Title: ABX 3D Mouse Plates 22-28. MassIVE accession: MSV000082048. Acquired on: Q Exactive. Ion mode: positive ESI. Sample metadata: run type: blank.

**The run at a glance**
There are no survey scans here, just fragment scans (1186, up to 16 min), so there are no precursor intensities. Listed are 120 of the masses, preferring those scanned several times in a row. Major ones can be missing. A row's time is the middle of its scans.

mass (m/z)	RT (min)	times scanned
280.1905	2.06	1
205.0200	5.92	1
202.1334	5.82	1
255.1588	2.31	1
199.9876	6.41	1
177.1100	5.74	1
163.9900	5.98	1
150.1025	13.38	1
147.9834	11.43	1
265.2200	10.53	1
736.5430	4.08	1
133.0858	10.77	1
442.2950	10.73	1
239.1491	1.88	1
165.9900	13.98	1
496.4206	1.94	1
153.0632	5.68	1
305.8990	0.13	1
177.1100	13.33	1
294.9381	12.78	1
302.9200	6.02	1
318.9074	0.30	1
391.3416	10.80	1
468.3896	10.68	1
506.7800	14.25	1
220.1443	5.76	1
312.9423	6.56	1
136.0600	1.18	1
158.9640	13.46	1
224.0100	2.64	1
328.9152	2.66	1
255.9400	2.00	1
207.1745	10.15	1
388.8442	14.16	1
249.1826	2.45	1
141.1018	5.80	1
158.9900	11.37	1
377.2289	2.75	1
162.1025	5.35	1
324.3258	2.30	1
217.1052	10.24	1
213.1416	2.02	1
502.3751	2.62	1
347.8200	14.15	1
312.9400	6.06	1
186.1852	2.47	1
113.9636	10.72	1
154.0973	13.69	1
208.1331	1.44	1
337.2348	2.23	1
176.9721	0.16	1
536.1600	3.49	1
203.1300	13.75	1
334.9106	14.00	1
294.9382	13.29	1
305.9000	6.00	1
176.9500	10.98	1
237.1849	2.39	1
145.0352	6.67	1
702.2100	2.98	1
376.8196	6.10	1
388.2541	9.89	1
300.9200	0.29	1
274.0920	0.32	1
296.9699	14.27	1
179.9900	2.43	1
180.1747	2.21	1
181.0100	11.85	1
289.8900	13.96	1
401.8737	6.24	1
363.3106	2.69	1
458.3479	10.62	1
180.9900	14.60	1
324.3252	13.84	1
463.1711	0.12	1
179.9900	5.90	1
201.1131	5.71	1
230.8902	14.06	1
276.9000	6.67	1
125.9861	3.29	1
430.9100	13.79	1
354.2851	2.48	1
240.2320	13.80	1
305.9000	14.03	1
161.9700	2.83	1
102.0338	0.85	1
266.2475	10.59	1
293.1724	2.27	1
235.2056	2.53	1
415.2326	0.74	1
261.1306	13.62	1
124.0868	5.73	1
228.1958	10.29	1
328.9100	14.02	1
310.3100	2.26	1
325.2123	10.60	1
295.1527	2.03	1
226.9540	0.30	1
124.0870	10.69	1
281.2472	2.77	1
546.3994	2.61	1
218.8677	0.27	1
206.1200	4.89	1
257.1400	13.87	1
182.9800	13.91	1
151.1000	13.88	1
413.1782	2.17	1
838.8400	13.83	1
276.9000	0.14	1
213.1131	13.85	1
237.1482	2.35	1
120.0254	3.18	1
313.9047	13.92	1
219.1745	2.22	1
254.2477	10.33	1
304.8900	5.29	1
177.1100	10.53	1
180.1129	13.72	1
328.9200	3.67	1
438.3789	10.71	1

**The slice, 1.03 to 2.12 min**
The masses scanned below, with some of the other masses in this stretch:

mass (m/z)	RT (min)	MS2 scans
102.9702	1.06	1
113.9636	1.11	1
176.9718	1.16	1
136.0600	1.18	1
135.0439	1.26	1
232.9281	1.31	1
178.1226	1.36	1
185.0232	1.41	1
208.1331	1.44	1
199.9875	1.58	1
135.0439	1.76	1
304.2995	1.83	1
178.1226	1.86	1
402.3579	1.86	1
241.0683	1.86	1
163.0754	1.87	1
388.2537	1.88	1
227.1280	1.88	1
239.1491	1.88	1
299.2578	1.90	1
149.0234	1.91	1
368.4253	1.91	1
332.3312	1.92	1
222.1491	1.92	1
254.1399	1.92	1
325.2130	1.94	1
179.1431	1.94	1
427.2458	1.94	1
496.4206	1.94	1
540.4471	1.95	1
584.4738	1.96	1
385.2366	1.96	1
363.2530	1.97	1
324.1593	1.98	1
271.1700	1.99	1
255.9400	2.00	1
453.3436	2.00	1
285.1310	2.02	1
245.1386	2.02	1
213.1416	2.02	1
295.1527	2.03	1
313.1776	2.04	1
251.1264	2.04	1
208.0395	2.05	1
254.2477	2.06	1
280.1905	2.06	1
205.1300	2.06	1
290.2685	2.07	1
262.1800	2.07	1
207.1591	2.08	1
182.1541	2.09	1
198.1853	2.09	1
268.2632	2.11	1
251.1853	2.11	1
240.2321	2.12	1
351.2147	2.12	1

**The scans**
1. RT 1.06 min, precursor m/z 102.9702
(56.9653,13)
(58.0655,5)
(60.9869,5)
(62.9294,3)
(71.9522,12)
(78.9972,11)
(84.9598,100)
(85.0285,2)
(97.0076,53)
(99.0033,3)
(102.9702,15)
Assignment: Reads as inorganic or metal-containing ion.

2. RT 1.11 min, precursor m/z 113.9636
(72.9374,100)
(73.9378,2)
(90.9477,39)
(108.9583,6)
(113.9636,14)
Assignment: Probably not a sample metabolite as such: iron adduct ion, FeC2H4NO+.

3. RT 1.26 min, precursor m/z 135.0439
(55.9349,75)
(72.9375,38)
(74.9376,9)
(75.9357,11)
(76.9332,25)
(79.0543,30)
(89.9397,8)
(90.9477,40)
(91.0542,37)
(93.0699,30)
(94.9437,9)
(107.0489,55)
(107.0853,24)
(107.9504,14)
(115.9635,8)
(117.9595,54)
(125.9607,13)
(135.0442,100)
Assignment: Ion formula C8H7O2+; adduct and structure open.

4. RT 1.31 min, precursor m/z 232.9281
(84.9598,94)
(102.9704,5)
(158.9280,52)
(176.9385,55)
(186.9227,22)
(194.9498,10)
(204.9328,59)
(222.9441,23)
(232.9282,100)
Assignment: Reads as inorganic or metal-containing ion.

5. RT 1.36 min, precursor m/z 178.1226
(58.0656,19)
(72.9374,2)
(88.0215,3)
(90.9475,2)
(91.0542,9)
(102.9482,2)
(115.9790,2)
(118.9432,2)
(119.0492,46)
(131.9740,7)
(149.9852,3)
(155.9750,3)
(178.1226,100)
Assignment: Ion formula C11H16NO+; adduct and structure open.
Assigned peaks:
  178.1226 C11H16NO+ (precursor)
  119.0492 C8H7O+
  91.0542 C7H7+
  58.0656 C3H8N+

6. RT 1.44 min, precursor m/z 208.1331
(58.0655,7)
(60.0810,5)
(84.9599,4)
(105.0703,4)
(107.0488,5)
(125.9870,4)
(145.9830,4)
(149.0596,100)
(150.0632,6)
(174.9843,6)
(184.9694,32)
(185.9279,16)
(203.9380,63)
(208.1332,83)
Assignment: Best ion formula, uncertain: C12H18NO2+.

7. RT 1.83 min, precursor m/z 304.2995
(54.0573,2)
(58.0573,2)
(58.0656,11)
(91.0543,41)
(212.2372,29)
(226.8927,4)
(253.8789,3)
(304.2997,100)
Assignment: [M]+ of C21H38N: Benzododecinium, CCCCCCCCCCCC[N+](C)(C)Cc1ccccc1, or an isomer much like it. Class: Benzene and substituted derivatives.
Chance of each structure for C21H38N [M]+:
  Benzododecinium, CCCCCCCCCCCC[N+](C)(C)Cc1ccccc1: 0.48
  something else: 0.52
Assigned peaks:
  304.2997 C21H38N+ (precursor)
  212.2372 C14H30N+
  91.0543 C7H7+
  58.0656 C3H8N+

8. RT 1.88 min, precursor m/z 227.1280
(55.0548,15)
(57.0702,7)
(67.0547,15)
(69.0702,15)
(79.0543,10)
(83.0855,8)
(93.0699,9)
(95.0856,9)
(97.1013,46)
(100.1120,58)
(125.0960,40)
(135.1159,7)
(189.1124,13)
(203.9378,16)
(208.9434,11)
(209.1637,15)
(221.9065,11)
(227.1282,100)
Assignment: Best ion formula, uncertain: C12H19O4+.
Assigned peaks:
  227.1282 C12H19O4+ (precursor)
  189.1124 C9H17O4+
  135.1159 C10H15+
  125.0960 C8H13O+
  97.1013 C7H13+
  95.0856 C7H11+
  93.0699 C7H9+
  83.0855 C6H11+
  79.0543 C6H7+
  69.0702 C5H9+
  67.0547 C5H7+
  57.0702 C4H9+
  55.0548 C4H7+

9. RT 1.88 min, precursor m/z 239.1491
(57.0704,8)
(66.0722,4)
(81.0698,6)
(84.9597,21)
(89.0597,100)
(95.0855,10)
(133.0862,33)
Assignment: [M+H]+ of C10H22O6; probably pentaethylene glycol, OCCOCCOCCOCCOCCO or a near isomer. Class: Organooxygen compounds.
Chance of each structure for C10H22O6 [M+H]+:
  pentaethylene glycol, OCCOCCOCCOCCOCCO: 0.44
  something else: 0.56
Assigned peaks:
  133.0862 C6H13O3+
  95.0855 C7H11+
  89.0597 C4H9O2+
  81.0698 C6H9+
  57.0704 C4H9+

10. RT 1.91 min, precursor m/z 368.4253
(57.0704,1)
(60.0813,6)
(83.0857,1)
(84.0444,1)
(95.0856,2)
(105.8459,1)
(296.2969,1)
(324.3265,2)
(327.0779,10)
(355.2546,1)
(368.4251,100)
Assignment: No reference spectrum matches. Formula: undetermined.

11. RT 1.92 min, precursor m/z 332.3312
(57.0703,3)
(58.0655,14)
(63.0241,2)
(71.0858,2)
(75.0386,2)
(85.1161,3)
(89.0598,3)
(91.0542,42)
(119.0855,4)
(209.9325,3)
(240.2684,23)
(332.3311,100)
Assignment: Ion formula C23H42N+; adduct and structure open. Class: Benzene and substituted derivatives.
Assigned peaks:
  332.3311 C23H42N+ (precursor)
  240.2684 C16H34N+
  119.0855 C9H11+
  91.0542 C7H7+
  71.0858 C5H11+
  58.0655 C3H8N+
  57.0703 C4H9+

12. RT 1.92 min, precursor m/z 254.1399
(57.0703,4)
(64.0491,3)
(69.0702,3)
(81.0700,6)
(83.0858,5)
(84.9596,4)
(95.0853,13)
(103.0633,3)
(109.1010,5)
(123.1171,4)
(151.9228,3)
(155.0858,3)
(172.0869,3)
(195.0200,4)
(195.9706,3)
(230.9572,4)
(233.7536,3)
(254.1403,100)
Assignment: Best ion formula, uncertain: C14H16N5+.
Assigned peaks:
  254.1403 C14H16N5+ (precursor)
  172.0869 C10H10N3+
  109.1010 C8H13+
  95.0853 C7H11+
  83.0858 C6H11+
  81.0700 C6H9+
  69.0702 C5H9+
  57.0703 C4H9+

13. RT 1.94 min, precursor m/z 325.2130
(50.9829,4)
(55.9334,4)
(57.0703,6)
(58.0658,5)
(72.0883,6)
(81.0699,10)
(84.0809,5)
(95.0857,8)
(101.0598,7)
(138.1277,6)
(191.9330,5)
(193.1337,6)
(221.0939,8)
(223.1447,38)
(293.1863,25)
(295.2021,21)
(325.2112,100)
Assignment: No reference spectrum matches. Formula candidates: C17H29N2O4+ 0.28. Neutral losses: CH2O to 295.2021, CH4O to 293.1863.

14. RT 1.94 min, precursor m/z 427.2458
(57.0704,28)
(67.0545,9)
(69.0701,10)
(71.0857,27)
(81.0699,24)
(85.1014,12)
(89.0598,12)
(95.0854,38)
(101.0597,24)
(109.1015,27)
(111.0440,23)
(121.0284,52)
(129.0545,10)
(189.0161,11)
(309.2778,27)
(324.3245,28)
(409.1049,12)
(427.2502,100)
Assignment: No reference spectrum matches. Formula: undetermined.

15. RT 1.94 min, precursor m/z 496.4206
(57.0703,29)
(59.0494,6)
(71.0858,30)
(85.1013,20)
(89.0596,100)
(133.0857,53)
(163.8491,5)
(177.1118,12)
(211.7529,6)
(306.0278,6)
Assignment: Tentatively 3,6,9,12,15,18-Hexaoxadotriacontan-1-ol, CCCCCCCCCCCCCCOCCOCCOCCOCCOCCOCCO or a related isomer (C26H54O7, [M+NH4]+). Class: Organooxygen compounds.
Chance of each structure for C26H54O7 [M+NH4]+:
  3,6,9,12,15,18-Hexaoxadotriacontan-1-ol, CCCCCCCCCCCCCCOCCOCCOCCOCCOCCOCCO: 0.35
  something else: 0.65
Assigned peaks:
  85.1013 C6H13+
  71.0858 C5H11+
  59.0494 C3H7O+
  57.0703 C4H9+

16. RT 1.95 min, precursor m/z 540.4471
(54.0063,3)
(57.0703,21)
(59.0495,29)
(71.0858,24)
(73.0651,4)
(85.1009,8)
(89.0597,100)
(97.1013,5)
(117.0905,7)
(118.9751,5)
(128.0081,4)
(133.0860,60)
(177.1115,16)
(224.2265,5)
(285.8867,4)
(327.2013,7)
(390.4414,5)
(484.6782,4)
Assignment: Tentatively CCCCCCCCCCCCCCOCCOCCOCCOCCOCCOCCOCCO or a related isomer (C28H58O8, [M+NH4]+).
Chance of each structure for C28H58O8 [M+NH4]+:
  CCCCCCCCCCCCCCOCCOCCOCCOCCOCCOCCOCCO: 0.29
  CCCCCCCCCCCCOCC(C)OCC(C)OCCOCCOCCOCCOCCO: 0.17
  CCCCCCCCCCCCCOCC(C)OCCOCCOCCOCCOCCOCCO: 0.10
  something else: 0.44
Assigned peaks:
  327.2013 C14H31O8+
  117.0905 C6H13O2+
  97.1013 C7H13+
  85.1009 C6H13+
  73.0651 C4H9O+
  71.0858 C5H11+
  59.0495 C3H7O+
  57.0703 C4H9+

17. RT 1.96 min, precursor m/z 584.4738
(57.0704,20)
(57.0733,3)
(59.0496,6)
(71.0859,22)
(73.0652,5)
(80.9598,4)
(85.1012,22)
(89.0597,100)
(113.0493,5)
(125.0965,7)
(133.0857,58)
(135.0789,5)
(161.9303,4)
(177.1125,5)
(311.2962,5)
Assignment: Tentatively CCCCCCCCCCCCCCOCCOCCOCCOCCOCCOCCOCCOCCO or a related isomer (C30H62O9, [M+NH4]+). Class: Organooxygen compounds.
Assigned peaks:
  177.1125 C8H17O4+
  133.0857 C6H13O3+
  125.0965 C8H13O+
  89.0597 C4H9O2+
  85.1012 C6H13+
  73.0652 C4H9O+
  71.0859 C5H11+
  59.0496 C3H7O+
  57.0704 C4H9+

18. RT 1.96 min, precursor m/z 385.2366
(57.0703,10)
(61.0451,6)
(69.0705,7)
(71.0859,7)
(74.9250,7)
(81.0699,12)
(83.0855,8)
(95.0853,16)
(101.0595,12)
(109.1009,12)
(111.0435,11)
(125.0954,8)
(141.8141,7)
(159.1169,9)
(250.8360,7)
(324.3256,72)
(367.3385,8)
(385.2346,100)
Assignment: Ion C22H34NaO4+, likely [M+Na]+ of C22H34O4; structure open. Another ion of the same compound would help confirm this.
Assigned peaks:
  385.2346 C22H34NaO4+ (precursor)
  159.1169 C12H15+
  125.0954 C8H13O+
  111.0435 C6H7O2+
  109.1009 C8H13+
  101.0595 C5H9O2+
  95.0853 C7H11+
  83.0855 C6H11+
  81.0699 C6H9+
  71.0859 C5H11+
  69.0705 C5H9+
  57.0703 C4H9+

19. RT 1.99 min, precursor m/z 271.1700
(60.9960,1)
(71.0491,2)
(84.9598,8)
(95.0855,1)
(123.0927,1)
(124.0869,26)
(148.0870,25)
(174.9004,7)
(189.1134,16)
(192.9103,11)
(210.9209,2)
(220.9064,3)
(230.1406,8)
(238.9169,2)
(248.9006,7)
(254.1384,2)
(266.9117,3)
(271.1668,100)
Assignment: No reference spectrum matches. Formula: undetermined.

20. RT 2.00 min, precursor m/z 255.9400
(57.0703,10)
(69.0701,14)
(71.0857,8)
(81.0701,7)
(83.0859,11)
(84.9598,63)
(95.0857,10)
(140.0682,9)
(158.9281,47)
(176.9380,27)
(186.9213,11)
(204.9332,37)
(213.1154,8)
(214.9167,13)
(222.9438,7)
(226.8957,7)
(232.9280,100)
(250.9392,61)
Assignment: Reads as inorganic or metal-containing ion.

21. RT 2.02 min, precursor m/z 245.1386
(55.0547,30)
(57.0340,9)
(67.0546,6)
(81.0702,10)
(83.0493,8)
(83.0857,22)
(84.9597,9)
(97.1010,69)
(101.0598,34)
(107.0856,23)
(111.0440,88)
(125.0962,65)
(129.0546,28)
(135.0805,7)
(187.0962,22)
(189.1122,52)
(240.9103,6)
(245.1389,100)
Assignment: Best ion formula, uncertain: C12H21O5+.
Assigned peaks:
  245.1389 C12H21O5+ (precursor)
  189.1122 C9H17O4+
  187.0962 C9H15O4+
  135.0805 C9H11O+
  129.0546 C6H9O3+
  125.0962 C8H13O+
  111.0440 C6H7O2+
  107.0856 C8H11+
  101.0598 C5H9O2+
  97.1010 C7H13+
  83.0857 C6H11+
  83.0493 C5H7O+
  81.0702 C6H9+
  67.0546 C5H7+
  57.0340 C3H5O+
  55.0547 C4H7+

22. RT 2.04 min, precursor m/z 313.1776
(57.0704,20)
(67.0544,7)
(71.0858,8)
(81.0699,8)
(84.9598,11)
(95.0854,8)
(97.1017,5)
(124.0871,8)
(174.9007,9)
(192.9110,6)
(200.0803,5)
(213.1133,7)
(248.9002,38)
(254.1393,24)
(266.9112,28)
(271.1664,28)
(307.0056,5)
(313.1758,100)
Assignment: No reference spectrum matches. Formula: undetermined. Neutral losses: C2H2O to 271.1664.

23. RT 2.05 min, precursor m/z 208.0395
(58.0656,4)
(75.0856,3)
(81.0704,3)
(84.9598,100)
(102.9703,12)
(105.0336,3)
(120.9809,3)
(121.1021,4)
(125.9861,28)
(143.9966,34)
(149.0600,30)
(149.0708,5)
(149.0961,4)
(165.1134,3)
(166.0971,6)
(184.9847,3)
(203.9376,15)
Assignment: Reads as inorganic or metal-containing ion.

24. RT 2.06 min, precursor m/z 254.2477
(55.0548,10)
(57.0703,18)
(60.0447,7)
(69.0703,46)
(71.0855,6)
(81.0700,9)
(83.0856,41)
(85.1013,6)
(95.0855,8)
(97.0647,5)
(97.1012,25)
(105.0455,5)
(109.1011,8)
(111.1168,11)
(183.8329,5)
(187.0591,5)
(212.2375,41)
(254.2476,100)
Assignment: Ion C16H32NO+, likely [M+H]+ of C16H31NO; structure open.
Assigned peaks:
  254.2476 C16H32NO+ (precursor)
  212.2375 C14H30N+
  111.1168 C8H15+
  109.1011 C8H13+
  97.1012 C7H13+
  97.0647 C6H9O+
  95.0855 C7H11+
  85.1013 C6H13+
  83.0856 C6H11+
  81.0700 C6H9+
  71.0855 C5H11+
  69.0703 C5H9+
  60.0447 C2H6NO+
  57.0703 C4H9+
  55.0548 C4H7+

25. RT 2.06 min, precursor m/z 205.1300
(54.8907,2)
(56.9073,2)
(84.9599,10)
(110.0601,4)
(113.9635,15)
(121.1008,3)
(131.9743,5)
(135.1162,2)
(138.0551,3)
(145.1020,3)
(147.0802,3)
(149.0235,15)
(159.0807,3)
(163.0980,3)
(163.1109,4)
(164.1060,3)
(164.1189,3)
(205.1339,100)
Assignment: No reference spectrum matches. Formula: undetermined.

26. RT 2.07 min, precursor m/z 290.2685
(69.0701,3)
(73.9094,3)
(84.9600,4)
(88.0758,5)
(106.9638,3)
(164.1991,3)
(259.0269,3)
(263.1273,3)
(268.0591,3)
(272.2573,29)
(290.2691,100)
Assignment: Ion C16H36NO3+, likely [M+H]+ of C16H35NO3; structure open.

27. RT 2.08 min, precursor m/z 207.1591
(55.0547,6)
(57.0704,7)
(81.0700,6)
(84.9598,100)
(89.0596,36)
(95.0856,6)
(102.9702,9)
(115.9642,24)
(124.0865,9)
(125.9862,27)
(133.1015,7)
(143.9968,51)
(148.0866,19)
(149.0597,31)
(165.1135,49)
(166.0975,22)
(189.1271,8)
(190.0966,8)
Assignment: Best ion formula, uncertain: C10H23O4+. The call may need more than this one scan. Much of the strong signal is not assigned to this ion.

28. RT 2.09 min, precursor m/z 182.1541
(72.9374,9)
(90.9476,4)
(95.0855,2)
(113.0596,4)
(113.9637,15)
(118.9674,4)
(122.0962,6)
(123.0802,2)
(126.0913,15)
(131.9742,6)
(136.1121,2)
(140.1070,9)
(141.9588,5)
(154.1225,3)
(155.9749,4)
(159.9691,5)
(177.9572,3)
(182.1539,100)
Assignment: Ion C11H20NO+, likely [M+H]+ of C11H19NO; structure open.

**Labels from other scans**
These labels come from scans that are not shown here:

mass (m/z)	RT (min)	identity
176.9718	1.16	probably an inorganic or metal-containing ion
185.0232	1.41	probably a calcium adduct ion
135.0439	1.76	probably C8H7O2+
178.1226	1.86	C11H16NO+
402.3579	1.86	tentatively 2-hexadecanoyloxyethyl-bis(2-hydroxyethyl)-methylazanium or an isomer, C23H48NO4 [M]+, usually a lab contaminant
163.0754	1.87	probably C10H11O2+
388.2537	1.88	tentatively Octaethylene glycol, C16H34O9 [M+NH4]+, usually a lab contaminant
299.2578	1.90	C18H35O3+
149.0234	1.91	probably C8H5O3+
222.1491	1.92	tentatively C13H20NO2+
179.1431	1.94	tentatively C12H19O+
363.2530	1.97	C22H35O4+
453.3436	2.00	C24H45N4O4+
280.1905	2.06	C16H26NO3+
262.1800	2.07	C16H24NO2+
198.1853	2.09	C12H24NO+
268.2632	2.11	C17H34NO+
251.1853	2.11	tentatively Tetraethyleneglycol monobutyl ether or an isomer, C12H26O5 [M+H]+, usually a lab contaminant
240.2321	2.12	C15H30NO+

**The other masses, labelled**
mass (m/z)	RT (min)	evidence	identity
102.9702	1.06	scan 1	probably an inorganic or metal-containing ion
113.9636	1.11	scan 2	probably an iron adduct ion
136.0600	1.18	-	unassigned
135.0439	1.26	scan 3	probably C8H7O2+
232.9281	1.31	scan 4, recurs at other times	probably an inorganic or metal-containing ion (perhaps background, or a peak's tail)
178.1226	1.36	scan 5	C11H16NO+
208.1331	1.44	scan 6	tentatively C12H18NO2+
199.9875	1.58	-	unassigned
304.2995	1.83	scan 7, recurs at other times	Benzododecinium or an isomer, C21H38N [M]+, usually a lab contaminant (perhaps background, or a peak's tail)
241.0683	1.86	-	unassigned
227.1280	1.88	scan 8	tentatively C12H19O4+
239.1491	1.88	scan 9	likely pentaethylene glycol or an isomer, C10H22O6 [M+H]+, usually a lab contaminant
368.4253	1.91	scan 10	unassigned
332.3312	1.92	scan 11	C23H42N+
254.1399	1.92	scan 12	tentatively C14H16N5+
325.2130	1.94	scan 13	unassigned
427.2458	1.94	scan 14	unassigned
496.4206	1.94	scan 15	tentatively 3,6,9,12,15,18-Hexaoxadotriacontan-1-ol or an isomer, C26H54O7 [M+NH4]+, usually a lab contaminant
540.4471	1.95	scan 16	tentatively CCCCCCCCCCCCCCOCCOCCOCCOCCOCCOCCOCCO or an isomer, C28H58O8 [M+NH4]+, usually a lab contaminant
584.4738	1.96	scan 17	tentatively CCCCCCCCCCCCCCOCCOCCOCCOCCOCCOCCOCCOCCO or an isomer, C30H62O9 [M+NH4]+, usually a lab contaminant
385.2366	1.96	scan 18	probably C22H34O4 [M+Na]+
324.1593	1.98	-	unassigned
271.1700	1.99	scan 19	unassigned
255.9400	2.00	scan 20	probably an inorganic or metal-containing ion
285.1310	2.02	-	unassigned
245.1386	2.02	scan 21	tentatively C12H21O5+
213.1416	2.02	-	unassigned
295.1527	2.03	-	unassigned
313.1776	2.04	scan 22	unassigned
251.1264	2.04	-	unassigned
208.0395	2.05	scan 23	probably an inorganic or metal-containing ion
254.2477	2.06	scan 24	probably C16H31NO [M+H]+
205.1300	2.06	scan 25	unassigned
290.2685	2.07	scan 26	probably C16H35NO3 [M+H]+
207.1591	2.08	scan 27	tentatively C10H23O4+ (the spectrum may be mixed)
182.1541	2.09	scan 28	probably C11H19NO [M+H]+
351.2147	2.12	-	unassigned